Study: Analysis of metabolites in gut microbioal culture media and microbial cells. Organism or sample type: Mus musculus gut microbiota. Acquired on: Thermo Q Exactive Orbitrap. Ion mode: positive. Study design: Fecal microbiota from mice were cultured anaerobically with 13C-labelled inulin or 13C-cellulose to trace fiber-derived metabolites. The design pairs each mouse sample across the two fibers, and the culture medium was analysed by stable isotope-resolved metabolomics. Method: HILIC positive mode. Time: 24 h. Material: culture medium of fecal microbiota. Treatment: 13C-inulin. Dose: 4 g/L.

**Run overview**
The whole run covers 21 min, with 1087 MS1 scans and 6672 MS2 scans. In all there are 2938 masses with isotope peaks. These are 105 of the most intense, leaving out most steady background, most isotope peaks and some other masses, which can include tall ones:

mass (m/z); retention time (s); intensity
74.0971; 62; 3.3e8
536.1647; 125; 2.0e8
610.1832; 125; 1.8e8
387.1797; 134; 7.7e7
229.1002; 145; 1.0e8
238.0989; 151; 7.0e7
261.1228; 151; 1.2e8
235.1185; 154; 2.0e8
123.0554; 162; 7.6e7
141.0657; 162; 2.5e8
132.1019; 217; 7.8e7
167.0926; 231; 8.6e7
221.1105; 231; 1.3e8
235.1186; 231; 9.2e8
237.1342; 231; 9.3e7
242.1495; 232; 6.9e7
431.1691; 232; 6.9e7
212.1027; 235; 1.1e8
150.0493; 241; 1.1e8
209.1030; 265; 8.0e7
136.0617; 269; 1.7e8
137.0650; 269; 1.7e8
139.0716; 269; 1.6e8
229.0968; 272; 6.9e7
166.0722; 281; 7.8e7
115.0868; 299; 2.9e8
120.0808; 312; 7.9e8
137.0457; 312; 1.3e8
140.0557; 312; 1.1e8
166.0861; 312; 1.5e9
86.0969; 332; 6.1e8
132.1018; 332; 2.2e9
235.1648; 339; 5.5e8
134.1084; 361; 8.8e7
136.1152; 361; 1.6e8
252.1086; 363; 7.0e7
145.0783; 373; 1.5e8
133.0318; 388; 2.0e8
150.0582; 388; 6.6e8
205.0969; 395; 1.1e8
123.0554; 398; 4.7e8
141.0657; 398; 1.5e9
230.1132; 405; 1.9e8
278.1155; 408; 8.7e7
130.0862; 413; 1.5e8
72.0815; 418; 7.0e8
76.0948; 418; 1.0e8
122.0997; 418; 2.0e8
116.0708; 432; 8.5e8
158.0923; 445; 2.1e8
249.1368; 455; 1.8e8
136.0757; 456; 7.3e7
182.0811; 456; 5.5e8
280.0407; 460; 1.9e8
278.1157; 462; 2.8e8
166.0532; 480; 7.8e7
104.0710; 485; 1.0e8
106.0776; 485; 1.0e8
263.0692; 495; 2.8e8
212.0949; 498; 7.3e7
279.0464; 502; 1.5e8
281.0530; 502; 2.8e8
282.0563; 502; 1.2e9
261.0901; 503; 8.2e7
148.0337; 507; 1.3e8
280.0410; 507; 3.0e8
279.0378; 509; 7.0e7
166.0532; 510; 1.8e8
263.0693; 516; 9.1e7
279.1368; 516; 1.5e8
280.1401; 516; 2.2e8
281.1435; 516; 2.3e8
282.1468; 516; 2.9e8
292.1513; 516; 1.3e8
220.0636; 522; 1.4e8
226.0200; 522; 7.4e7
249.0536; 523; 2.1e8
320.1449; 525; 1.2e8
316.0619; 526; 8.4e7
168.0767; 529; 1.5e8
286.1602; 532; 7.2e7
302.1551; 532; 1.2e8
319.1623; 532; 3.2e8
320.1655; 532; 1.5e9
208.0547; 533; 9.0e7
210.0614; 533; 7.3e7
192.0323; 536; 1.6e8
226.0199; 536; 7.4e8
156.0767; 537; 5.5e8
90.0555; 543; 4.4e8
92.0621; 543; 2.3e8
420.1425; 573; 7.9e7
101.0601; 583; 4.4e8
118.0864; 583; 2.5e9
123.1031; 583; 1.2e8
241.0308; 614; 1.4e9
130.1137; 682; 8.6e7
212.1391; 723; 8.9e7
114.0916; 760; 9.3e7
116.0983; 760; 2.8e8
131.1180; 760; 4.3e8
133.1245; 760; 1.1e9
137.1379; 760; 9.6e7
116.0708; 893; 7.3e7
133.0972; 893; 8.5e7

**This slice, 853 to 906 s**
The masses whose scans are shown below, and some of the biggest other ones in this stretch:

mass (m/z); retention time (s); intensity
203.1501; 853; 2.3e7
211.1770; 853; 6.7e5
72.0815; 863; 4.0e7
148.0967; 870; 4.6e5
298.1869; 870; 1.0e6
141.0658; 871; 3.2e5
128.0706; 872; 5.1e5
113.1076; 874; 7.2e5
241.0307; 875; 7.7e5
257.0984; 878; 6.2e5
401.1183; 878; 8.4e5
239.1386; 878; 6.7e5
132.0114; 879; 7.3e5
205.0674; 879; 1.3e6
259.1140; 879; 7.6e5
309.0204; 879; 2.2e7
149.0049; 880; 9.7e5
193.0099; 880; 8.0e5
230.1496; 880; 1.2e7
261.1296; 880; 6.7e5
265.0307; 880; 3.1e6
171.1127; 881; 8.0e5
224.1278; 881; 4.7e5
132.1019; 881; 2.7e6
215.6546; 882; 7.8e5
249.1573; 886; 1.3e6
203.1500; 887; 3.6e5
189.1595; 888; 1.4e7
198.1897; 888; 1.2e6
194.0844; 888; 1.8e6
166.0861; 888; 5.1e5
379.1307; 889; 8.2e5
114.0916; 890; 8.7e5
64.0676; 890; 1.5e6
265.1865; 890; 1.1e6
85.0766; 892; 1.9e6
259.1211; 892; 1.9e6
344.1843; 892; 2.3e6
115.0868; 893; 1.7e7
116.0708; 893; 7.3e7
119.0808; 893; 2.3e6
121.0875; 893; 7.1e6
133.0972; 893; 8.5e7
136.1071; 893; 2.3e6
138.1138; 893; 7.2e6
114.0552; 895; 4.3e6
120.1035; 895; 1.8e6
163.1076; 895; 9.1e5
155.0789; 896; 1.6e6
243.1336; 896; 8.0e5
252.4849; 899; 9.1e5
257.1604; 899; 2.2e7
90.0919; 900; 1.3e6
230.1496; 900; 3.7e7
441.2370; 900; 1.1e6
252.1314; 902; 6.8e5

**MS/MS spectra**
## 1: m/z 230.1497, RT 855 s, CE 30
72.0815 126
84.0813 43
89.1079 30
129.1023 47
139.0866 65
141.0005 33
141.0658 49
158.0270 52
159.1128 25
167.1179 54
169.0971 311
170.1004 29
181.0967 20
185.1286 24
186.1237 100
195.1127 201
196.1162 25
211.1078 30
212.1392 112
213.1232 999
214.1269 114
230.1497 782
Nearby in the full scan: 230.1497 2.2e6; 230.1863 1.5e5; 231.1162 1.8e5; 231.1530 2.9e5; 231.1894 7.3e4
Likely formula C10H19N3O3 ([M+H]+, ion C10H20N3O3+). (p = 0.88).
Ranked candidates for C10H19N3O3 [M+H]+:
- 0.15 CC(O)C1NC(=O)C(CCCCN)NC1=O (in silico)
- 0.85 not listed
Peak assignments:
- 72.0815 C4H10N+
- 84.0813 C5H10N+
- 129.1023 C6H13N2O+
- 139.0866 C7H11N2O+ (loss of C3H9NO2)
- 141.0658 C6H9N2O2+ (loss of C4H11NO)
- 167.1179 C9H15N2O+ (loss of CH5NO2)
- 169.0971 C8H13N2O2+ (loss of C2H7NO)
- 186.1237 C8H16N3O2+ (loss of C2H4O)
- 195.1127 C10H15N2O2+ (loss of H2O + NH3)
- 212.1392 C10H18N3O2+ (loss of H2O)
- 213.1232 C10H17N2O3+ (loss of NH3)
- 230.1497 C10H20N3O3+ precursor

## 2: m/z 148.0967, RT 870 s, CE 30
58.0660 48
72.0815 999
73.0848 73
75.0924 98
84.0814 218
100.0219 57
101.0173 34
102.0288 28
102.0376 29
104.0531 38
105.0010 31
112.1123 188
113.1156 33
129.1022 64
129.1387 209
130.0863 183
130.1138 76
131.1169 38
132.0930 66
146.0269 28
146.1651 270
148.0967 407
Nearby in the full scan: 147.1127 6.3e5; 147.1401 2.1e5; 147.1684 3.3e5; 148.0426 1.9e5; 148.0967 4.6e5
Ion formula C6H14NO3+; adduct and structure open. (p = 0.99). Class: Carboxylic acids and derivatives.
Peak assignments:
- 58.0660 C3H8N+ (loss of C3H6O3)
- 72.0815 C4H10N+ (loss of C2H4O3)
- 84.0814 C5H10N+ (loss of CH2O2 + H2O)
- 130.0863 C6H12NO2+ (loss of H2O)
- 148.0967 C6H14NO3+ precursor

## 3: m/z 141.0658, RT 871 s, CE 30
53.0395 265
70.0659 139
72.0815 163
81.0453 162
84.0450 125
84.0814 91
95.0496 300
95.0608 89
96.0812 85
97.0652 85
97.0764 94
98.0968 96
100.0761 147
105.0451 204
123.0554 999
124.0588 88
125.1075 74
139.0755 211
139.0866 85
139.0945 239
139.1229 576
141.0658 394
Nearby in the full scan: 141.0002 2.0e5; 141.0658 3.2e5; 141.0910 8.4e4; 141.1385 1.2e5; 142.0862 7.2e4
Likely formula C6H8N2O2 ([M+H]+, ion C6H9N2O2+). (p = 0.97).
Ranked candidates for C6H8N2O2 [M+H]+:
- 0.19 imidazole propionate, O=C(O)CCc1c[nH]cn1
- 0.81 not listed
Peak assignments:
- 53.0395 C4H5+ (loss of C2H4N2O2)
- 70.0659 C4H8N+ (loss of C2HNO2)
- 81.0453 C4H5N2+ (loss of C2H4O2)
- 84.0450 C4H6NO+ (loss of C2H3NO)
- 95.0608 C5H7N2+ (loss of CH2O2)
- 97.0764 C5H9N2+ (loss of CO2)
- 105.0451 C6H5N2+ (loss of 2 H2O)
- 123.0554 C6H7N2O+ (loss of H2O)
- 141.0658 C6H9N2O2+ precursor

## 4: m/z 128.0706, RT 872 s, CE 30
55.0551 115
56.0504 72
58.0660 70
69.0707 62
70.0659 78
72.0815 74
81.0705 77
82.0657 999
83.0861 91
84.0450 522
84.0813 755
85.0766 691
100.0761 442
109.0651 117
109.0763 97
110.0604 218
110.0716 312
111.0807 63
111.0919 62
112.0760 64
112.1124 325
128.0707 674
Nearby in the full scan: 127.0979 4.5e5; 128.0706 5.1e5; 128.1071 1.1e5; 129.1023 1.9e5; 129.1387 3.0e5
Ion formula C6H10NO2+; adduct and structure open. (p = 0.97).
Peak assignments:
- 55.0551 C4H7+ (loss of C2H3NO2)
- 56.0504 C3H6N+ (loss of C3H4O2)
- 58.0660 C3H8N+ (loss of C3H2O2)
- 69.0707 C5H9+ (loss of CHNO2)
- 70.0659 C4H8N+ (loss of C2H2O2)
- 72.0815 C4H10N+ (loss of C2O2)
- 82.0657 C5H8N+ (loss of CH2O2)
- 84.0450 C4H6NO+ (loss of C2H4O)
- 84.0813 C5H10N+ (loss of CO2)
- 100.0761 C5H10NO+ (loss of CO)
- 110.0604 C6H8NO+ (loss of H2O)
- 128.0707 C6H10NO2+ precursor

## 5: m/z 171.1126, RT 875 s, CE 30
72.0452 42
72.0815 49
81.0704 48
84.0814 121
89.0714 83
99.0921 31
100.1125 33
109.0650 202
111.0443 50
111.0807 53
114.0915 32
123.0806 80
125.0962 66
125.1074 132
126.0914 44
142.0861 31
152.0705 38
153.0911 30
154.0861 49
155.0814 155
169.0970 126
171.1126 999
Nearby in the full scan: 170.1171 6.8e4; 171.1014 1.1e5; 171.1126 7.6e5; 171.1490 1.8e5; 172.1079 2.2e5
Ion formula C8H15N2O2+; adduct and structure open. (p = 0.99).
Peak assignments:
- 72.0452 C3H6NO+ (loss of C5H9NO)
- 72.0815 C4H10N+ (loss of C4H5NO2)
- 81.0704 C6H9+ (loss of C2H6N2O2)
- 84.0814 C5H10N+ (loss of C3H5NO2)
- 89.0714 C3H9N2O+ (loss of C5H6O)
- 99.0921 C5H11N2+ (loss of C3H4O2)
- 100.1125 C6H14N+ (loss of C2HNO2)
- 109.0650 C7H9O+ (loss of CH6N2O)
- 111.0443 C6H7O2+ (loss of C2H8N2)
- 111.0807 C7H11O+ (loss of CH4N2O)
- 114.0915 C6H12NO+ (loss of C2H3NO)
- 125.1074 C7H13N2+ (loss of CH2O2)
- 126.0914 C7H12NO+ (loss of CH3NO)
- 142.0861 C7H12NO2+ (loss of CH3N)
- 154.0861 C8H12NO2+ (loss of NH3)
- 155.0814 C7H11N2O2+ (loss of CH4)
- 171.1126 C8H15N2O2+ precursor

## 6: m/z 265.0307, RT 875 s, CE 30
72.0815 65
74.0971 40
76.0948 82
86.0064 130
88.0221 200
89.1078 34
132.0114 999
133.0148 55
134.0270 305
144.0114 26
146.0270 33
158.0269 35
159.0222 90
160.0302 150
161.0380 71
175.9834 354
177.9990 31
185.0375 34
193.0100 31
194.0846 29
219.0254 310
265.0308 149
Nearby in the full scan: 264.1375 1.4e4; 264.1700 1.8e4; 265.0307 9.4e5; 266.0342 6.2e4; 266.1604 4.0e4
Ion formula C8H13N2O4S2+; adduct and structure open. (p = 0.99). Class: Carboxylic acids and derivatives.
Peak assignments:
- 72.0815 C4H10N+
- 86.0064 C3H4NS+
- 88.0221 C3H6NS+
- 132.0114 C4H6NO2S+
- 134.0270 C4H8NO2S+
- 159.0222 C5H7N2O2S+
- 161.0380 C5H9N2O2S+
- 175.9834 C5H6NO2S2+ (loss of C3H7NO2)
- 219.0254 C7H11N2O2S2+ (loss of CH2O2)
- 265.0308 C8H13N2O4S2+ precursor

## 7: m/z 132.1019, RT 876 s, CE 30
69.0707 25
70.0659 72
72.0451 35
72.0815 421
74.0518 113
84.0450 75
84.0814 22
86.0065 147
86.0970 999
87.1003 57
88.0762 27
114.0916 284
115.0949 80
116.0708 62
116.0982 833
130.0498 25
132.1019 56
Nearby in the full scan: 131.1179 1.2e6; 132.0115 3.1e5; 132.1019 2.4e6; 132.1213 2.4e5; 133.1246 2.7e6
Likely formula C6H13NO2 ([M+H]+, ion C6H14NO2+). (p = 0.95).
Peak assignments:
- 70.0659 C4H8N+ (loss of C2H6O2)
- 72.0815 C4H10N+ (loss of C2H4O2)
- 84.0450 C4H6NO+
- 86.0970 C5H12N+ (loss of CH2O2)
- 114.0916 C6H12NO+ (loss of H2O)
- 116.0708 C5H10NO2+ (loss of CH4)
- 132.1019 C6H14NO2+ precursor

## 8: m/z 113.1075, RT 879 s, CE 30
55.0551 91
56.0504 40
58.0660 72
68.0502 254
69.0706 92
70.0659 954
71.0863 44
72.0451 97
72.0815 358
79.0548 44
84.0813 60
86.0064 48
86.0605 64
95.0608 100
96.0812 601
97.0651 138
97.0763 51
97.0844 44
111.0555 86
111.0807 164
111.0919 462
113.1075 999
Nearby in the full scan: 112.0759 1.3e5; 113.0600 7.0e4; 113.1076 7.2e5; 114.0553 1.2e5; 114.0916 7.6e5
Ion formula C6H13N2+; adduct and structure open. (p = 0.98).
Peak assignments:
- 55.0551 C4H7+ (loss of C2H6N2)
- 56.0504 C3H6N+ (loss of C3H7N)
- 58.0660 C3H8N+ (loss of C3H5N)
- 68.0502 C4H6N+ (loss of C2H7N)
- 69.0706 C5H9+ (loss of CH4N2)
- 70.0659 C4H8N+ (loss of C2H5N)
- 71.0863 C5H11+ (loss of CH2N2)
- 72.0815 C4H10N+ (loss of C2H3N)
- 84.0813 C5H10N+ (loss of CH3N)
- 96.0812 C6H10N+ (loss of NH3)
- 97.0763 C5H9N2+ (loss of CH4)
- 113.1075 C6H13N2+ precursor

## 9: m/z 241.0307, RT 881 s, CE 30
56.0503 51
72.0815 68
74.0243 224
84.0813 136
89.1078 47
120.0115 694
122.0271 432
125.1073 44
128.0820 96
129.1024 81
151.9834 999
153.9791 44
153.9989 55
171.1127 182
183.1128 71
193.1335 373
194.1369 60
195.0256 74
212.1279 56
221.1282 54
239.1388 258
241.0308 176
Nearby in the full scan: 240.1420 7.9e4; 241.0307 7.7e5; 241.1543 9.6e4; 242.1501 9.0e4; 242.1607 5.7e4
Level 3: C6H12N2O4S2 | [M+H]+ | Cystine or isomer | C(=O)(O)C(N)CSSCC(N)C(=O)O. Compound class: Carboxylic acids and derivatives.
Peak assignments:
- 74.0243 C2H4NO2+
- 120.0115 C3H6NO2S+
- 122.0271 C3H8NO2S+
- 151.9834 C3H6NO2S2+ (loss of C3H7NO2)
- 153.9989 C3H8NO2S2+ (loss of C3H5NO2)
- 195.0256 C5H11N2O2S2+ (loss of CH2O2)
- 241.0308 C6H13N2O4S2+ precursor

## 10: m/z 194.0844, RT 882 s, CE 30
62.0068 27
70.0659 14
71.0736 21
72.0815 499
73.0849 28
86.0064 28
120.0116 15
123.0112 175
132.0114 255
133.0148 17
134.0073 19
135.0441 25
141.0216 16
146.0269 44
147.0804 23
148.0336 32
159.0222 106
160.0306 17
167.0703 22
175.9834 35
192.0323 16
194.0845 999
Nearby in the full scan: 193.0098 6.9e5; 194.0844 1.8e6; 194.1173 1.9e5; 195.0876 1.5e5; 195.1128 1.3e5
Ion formula C7H16NO3S+; adduct and structure open. (p = 0.95). Class: Organic sulfonic acids and derivatives.
Ranked candidates:
- 0.15 C=C[N+](C)(C)CCCS(=O)(=O)O as [M]+ (in silico)
- 0.08 3-[2-hydroxypropyl(methyl)amino]propane-1-sulfonic acid, CC(O)CN(C)CCCS(=O)(=O)O as [M+H-H2O]+
- 0.06 C[N+](C)(CCO)CCCS(=O)(=O)[O-] as [M+H-H2O]+
- 0.71 not listed
Peak assignments:
- 62.0068 CH4NS+
- 72.0815 C4H10N+
- 86.0064 C3H4NS+
- 123.0112 C3H7O3S+ (loss of C4H9N)
- 132.0114 C4H6NO2S+
- 146.0269 C5H8NO2S+
- 194.0845 C7H16NO3S+ precursor

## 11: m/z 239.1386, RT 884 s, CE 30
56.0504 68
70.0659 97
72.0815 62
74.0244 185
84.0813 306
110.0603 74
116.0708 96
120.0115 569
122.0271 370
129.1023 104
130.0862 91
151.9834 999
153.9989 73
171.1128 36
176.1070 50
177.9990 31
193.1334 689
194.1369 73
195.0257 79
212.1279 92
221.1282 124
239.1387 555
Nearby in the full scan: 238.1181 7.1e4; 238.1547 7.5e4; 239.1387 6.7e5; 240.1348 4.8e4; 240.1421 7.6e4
Ion formula C12H19N2O3+; adduct and structure open. A better scan would help confirm this.

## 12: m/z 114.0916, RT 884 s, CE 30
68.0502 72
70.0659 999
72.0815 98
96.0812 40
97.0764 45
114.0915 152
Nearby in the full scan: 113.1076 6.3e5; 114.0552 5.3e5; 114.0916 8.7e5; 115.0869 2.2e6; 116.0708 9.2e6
Ion formula C6H12NO+; adduct and structure open. (p = 0.99).
Peak assignments:
- 68.0502 C4H6N+ (loss of C2H6O)
- 70.0659 C4H8N+ (loss of C2H4O)
- 72.0815 C4H10N+ (loss of C2H2O)
- 96.0812 C6H10N+ (loss of H2O)
- 114.0915 C6H12NO+ precursor

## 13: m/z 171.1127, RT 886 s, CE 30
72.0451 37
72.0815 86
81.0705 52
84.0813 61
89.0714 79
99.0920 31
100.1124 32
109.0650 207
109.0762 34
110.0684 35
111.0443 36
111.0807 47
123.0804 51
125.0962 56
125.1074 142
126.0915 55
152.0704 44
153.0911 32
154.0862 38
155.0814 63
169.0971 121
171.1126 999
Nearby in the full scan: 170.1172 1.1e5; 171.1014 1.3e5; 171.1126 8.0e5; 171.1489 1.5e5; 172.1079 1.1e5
Likely formula C8H14N2O2 ([M+H]+, ion C8H15N2O2+). (p = 0.84).
Ranked candidates for C8H14N2O2 [M+H]+:
- 0.16 2-methyl-5-propan-2-yl-2,5-dihydropyrazine-3,6-diol, CC1N=C(O)C(C(C)C)N=C1O
- 0.03 1,5-diazecane-2,6-dione, O=C1CCCCNC(=O)CCN1
- 0.81 not listed
Peak assignments:
- 72.0451 C3H6NO+ (loss of C5H9NO)
- 72.0815 C4H10N+ (loss of C4H5NO2)
- 81.0705 C6H9+ (loss of C2H6N2O2)
- 84.0813 C5H10N+ (loss of C3H5NO2)
- 89.0714 C3H9N2O+ (loss of C5H6O)
- 99.0920 C5H11N2+ (loss of C3H4O2)
- 100.1124 C6H14N+ (loss of C2HNO2)
- 109.0650 C7H9O+ (loss of CH6N2O)
- 109.0762 C6H9N2+ (loss of C2H6O2)
- 111.0443 C6H7O2+ (loss of C2H8N2)
- 111.0807 C7H11O+ (loss of CH4N2O)
- 125.1074 C7H13N2+ (loss of CH2O2)
- 126.0915 C7H12NO+ (loss of CH3NO)
- 154.0862 C8H12NO2+ (loss of NH3)
- 155.0814 C7H11N2O2+ (loss of CH4)
- 171.1126 C8H15N2O2+ precursor

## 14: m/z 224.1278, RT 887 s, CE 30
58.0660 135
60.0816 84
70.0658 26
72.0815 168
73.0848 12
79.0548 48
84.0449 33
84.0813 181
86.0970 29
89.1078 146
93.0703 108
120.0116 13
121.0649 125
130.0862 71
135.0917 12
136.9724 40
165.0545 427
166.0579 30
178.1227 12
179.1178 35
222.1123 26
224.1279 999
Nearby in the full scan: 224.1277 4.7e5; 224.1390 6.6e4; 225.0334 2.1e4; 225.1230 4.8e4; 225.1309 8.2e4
Best ion formula, uncertain: C12H18NO3+. (p = 0.61).
Peak assignments:
- 58.0660 C3H8N+
- 60.0816 C3H10N+
- 70.0658 C4H8N+
- 72.0815 C4H10N+
- 79.0548 C6H7+
- 84.0449 C4H6NO+
- 84.0813 C5H10N+
- 86.0970 C5H12N+
- 93.0703 C7H9+
- 121.0649 C8H9O+
- 130.0862 C6H12NO2+ (loss of C6H6O)
- 165.0545 C9H9O3+ (loss of C3H9N)
- 224.1279 C12H18NO3+ precursor

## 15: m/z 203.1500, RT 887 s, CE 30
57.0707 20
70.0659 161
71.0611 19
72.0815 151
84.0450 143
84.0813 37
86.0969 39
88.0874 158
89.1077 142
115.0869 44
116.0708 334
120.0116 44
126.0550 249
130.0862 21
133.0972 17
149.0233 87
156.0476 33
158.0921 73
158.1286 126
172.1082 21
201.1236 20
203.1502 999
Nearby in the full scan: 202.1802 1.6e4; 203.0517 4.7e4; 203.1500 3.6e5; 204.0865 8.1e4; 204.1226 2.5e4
Ion formula C8H19N4O2+; adduct and structure open. (p = 1.00). Class: Carboxylic acids and derivatives.
Ranked candidates for C8H18N4O2 [M+H]+:
- 0.17 Symmetric dimethylarginine, CN=C(NC)NCCCC(N)C(=O)O
- 0.83 not listed
Peak assignments:
- 57.0707 C4H9+
- 70.0659 C4H8N+
- 71.0611 C3H7N2+
- 72.0815 C4H10N+
- 84.0450 C4H6NO+
- 84.0813 C5H10N+
- 86.0969 C5H12N+
- 88.0874 C3H10N3+
- 89.1077 C4H13N2+
- 115.0869 C5H11N2O+ (loss of C3H8N2O)
- 116.0708 C5H10NO2+ (loss of C3H9N3)
- 130.0862 C6H12NO2+ (loss of C2H7N3)
- 133.0972 C5H13N2O2+ (loss of C3H6N2)
- 158.0921 C6H12N3O2+ (loss of C2H7N)
- 158.1286 C7H16N3O+ (loss of CH3NO)
- 172.1082 C7H14N3O2+ (loss of CH5N)
- 203.1502 C8H19N4O2+ precursor

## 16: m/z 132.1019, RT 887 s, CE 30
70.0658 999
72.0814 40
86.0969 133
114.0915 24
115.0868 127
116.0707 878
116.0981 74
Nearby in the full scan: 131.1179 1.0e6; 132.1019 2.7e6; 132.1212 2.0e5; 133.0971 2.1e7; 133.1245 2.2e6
Likely formula C6H13NO2 ([M+H]+, ion C6H14NO2+). (p = 0.96).
Ranked candidates for C6H13NO2 [M+H]+:
- 0.18 Leucine, CC(C)CC(N)C(=O)O
- 0.82 not listed
Peak assignments:
- 70.0658 C4H8N+ (loss of C2H6O2)
- 72.0814 C4H10N+ (loss of C2H4O2)
- 86.0969 C5H12N+ (loss of CH2O2)
- 116.0707 C5H10NO2+ (loss of CH4)

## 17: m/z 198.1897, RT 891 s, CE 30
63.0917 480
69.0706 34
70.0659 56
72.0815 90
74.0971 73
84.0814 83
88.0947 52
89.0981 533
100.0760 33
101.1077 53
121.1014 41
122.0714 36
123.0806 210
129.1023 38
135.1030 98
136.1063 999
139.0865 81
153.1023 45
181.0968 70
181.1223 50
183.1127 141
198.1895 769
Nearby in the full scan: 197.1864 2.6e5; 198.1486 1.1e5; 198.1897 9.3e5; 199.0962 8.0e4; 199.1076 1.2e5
No formula scored well. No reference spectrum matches.

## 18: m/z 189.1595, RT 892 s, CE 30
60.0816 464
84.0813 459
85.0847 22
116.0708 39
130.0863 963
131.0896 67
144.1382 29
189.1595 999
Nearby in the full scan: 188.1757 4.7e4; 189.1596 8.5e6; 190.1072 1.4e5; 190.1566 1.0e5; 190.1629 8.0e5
Putatively Nepsilon,nepsilon,nepsilon-trimethyllysine (C9H20N2O2, [M+H]+): C[N+](C)(C)CCCCC(N)C(=O)[O-]. (Organic acids and derivatives / Carboxylic acids and derivatives).
Peak assignments:
- 60.0816 C3H10N+ protonated trimethylamine
- 84.0813 C5H10N+
- 130.0863 C6H12NO2+ (loss of C3H9N)
- 144.1382 C8H18NO+ (loss of CH3NO)
- 189.1595 C9H21N2O2+ precursor

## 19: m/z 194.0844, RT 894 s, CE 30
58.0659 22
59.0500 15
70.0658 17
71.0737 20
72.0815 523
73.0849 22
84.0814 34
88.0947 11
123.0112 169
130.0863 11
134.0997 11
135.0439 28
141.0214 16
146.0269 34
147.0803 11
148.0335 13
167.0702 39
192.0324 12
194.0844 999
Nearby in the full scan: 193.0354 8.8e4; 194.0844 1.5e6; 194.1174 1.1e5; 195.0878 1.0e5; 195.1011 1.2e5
Ion formula C7H16NO3S+; adduct and structure open. (p = 0.95). Class: Organic sulfonic acids and derivatives.
Ranked candidates:
- 0.15 C=C[N+](C)(C)CCCS(=O)(=O)O as [M]+ (in silico)
- 0.08 3-[2-hydroxypropyl(methyl)amino]propane-1-sulfonic acid, CC(O)CN(C)CCCS(=O)(=O)O as [M+H-H2O]+
- 0.06 C[N+](C)(CCO)CCCS(=O)(=O)[O-] as [M+H-H2O]+
- 0.71 not listed
Peak assignments:
- 58.0659 C3H8N+
- 72.0815 C4H10N+
- 84.0814 C5H10N+
- 123.0112 C3H7O3S+ (loss of C4H9N)
- 146.0269 C5H8NO2S+
- 194.0844 C7H16NO3S+ precursor

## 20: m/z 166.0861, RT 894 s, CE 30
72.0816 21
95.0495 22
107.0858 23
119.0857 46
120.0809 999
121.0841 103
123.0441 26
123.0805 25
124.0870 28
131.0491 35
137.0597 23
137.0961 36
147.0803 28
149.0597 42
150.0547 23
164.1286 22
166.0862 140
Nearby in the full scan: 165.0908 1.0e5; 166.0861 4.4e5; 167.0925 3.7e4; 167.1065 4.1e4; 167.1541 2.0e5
C9H11NO2, seen as [M+H]+; assigned to Phenylalanine, NC(Cc1ccccc1)C(=O)O. (p = 0.90). Class: Carboxylic acids and derivatives.
Ranked candidates for C9H11NO2 [M+H]+:
- 0.90 Phenylalanine, NC(Cc1ccccc1)C(=O)O
- 0.10 not listed
Peak assignments:
- 120.0809 C8H10N+ phenylalanine immonium
- 149.0597 C9H9O2+ (loss of NH3)
- 166.0862 C9H12NO2+ precursor

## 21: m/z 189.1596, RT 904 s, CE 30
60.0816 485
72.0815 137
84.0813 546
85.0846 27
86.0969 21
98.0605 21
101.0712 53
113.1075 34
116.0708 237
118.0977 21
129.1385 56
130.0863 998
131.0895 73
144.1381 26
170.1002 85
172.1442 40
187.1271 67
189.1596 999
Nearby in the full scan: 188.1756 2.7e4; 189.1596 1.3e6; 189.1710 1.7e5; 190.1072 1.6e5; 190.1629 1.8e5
Ion formula C9H21N2O2+; adduct and structure open. (p = 1.00). Class: Carboxylic acids and derivatives.
Peak assignments:
- 60.0816 C3H10N+
- 72.0815 C4H10N+
- 84.0813 C5H10N+
- 101.0712 C4H9N2O+ (loss of C5H12O)
- 116.0708 C5H10NO2+ (loss of C4H11N)
- 129.1385 C7H17N2+ (loss of C2H4O2)
- 130.0863 C6H12NO2+ (loss of C3H9N)
- 189.1596 C9H21N2O2+ precursor

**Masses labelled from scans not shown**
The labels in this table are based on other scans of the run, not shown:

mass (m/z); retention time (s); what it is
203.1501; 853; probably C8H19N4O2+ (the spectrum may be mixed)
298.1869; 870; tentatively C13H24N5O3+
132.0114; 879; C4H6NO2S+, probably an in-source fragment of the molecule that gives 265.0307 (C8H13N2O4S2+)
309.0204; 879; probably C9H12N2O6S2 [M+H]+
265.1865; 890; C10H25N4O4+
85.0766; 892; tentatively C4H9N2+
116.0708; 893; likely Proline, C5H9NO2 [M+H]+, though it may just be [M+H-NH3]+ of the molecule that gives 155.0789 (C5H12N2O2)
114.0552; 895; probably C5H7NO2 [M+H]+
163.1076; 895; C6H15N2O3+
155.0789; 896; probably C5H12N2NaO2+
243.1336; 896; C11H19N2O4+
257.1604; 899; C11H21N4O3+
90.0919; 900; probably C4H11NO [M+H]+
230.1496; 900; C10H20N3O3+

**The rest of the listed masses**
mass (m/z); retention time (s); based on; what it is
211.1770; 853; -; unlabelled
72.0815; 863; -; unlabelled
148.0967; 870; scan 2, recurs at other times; C6H14NO3+ (perhaps background, or a peak's tail)
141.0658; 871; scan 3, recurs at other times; probably C6H8N2O2 [M+H]+ (perhaps background, or a peak's tail)
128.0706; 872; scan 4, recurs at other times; C6H10NO2+ (perhaps background, or a peak's tail)
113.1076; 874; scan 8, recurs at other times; C6H13N2+ (perhaps background, or a peak's tail)
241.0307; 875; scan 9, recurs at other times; tentatively Cystine or an isomer, C6H12N2O4S2 [M+H]+ (perhaps background, or a peak's tail)
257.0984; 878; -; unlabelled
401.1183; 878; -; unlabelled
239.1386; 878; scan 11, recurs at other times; probably C12H19N2O3+ (perhaps background, or a peak's tail)
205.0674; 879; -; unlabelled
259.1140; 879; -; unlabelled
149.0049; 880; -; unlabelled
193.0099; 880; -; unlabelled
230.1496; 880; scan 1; probably C10H19N3O3 [M+H]+
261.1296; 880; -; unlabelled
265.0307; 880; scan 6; C8H13N2O4S2+
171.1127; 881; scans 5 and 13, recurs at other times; probably C8H14N2O2 [M+H]+ (perhaps background, or a peak's tail)
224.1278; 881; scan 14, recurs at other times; tentatively C12H18NO3+ (perhaps background, or a peak's tail)
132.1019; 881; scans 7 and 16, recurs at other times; probably C6H13NO2 [M+H]+ (perhaps background, or a peak's tail)
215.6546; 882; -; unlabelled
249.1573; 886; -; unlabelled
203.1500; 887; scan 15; C8H19N4O2+
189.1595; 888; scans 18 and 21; putatively Nepsilon,nepsilon,nepsilon-trimethyllysine, C9H20N2O2 [M+H]+
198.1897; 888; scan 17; unlabelled
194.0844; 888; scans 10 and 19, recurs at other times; C7H16NO3S+ (perhaps background, or a peak's tail)
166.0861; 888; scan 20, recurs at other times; Phenylalanine, C9H11NO2 [M+H]+ (perhaps background, or a peak's tail)
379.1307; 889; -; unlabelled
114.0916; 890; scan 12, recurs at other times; C6H12NO+ (perhaps background, or a peak's tail)
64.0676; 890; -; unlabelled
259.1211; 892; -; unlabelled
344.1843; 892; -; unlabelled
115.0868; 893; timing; probably [M+H-H2O]+ of the molecule that gives 155.0789 (C5H12N2O2)
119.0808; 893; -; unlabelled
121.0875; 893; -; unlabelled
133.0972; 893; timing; probably [M+NH4]+ of the molecule that gives 116.0708 (likely Proline)
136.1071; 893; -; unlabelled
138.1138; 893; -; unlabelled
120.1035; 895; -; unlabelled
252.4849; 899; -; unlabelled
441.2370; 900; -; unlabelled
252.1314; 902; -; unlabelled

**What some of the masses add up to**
- At 893 s, 2 masses probably come from one molecule, likely Proline (C5H9NO2): 116.0708 [M+H]+ and 133.0972 [M+NH4]+.
- At 896 s, 2 masses probably come from one molecule, C5H12N2O2: 155.0789 [M+Na]+ and 115.0868 [M+H-H2O]+.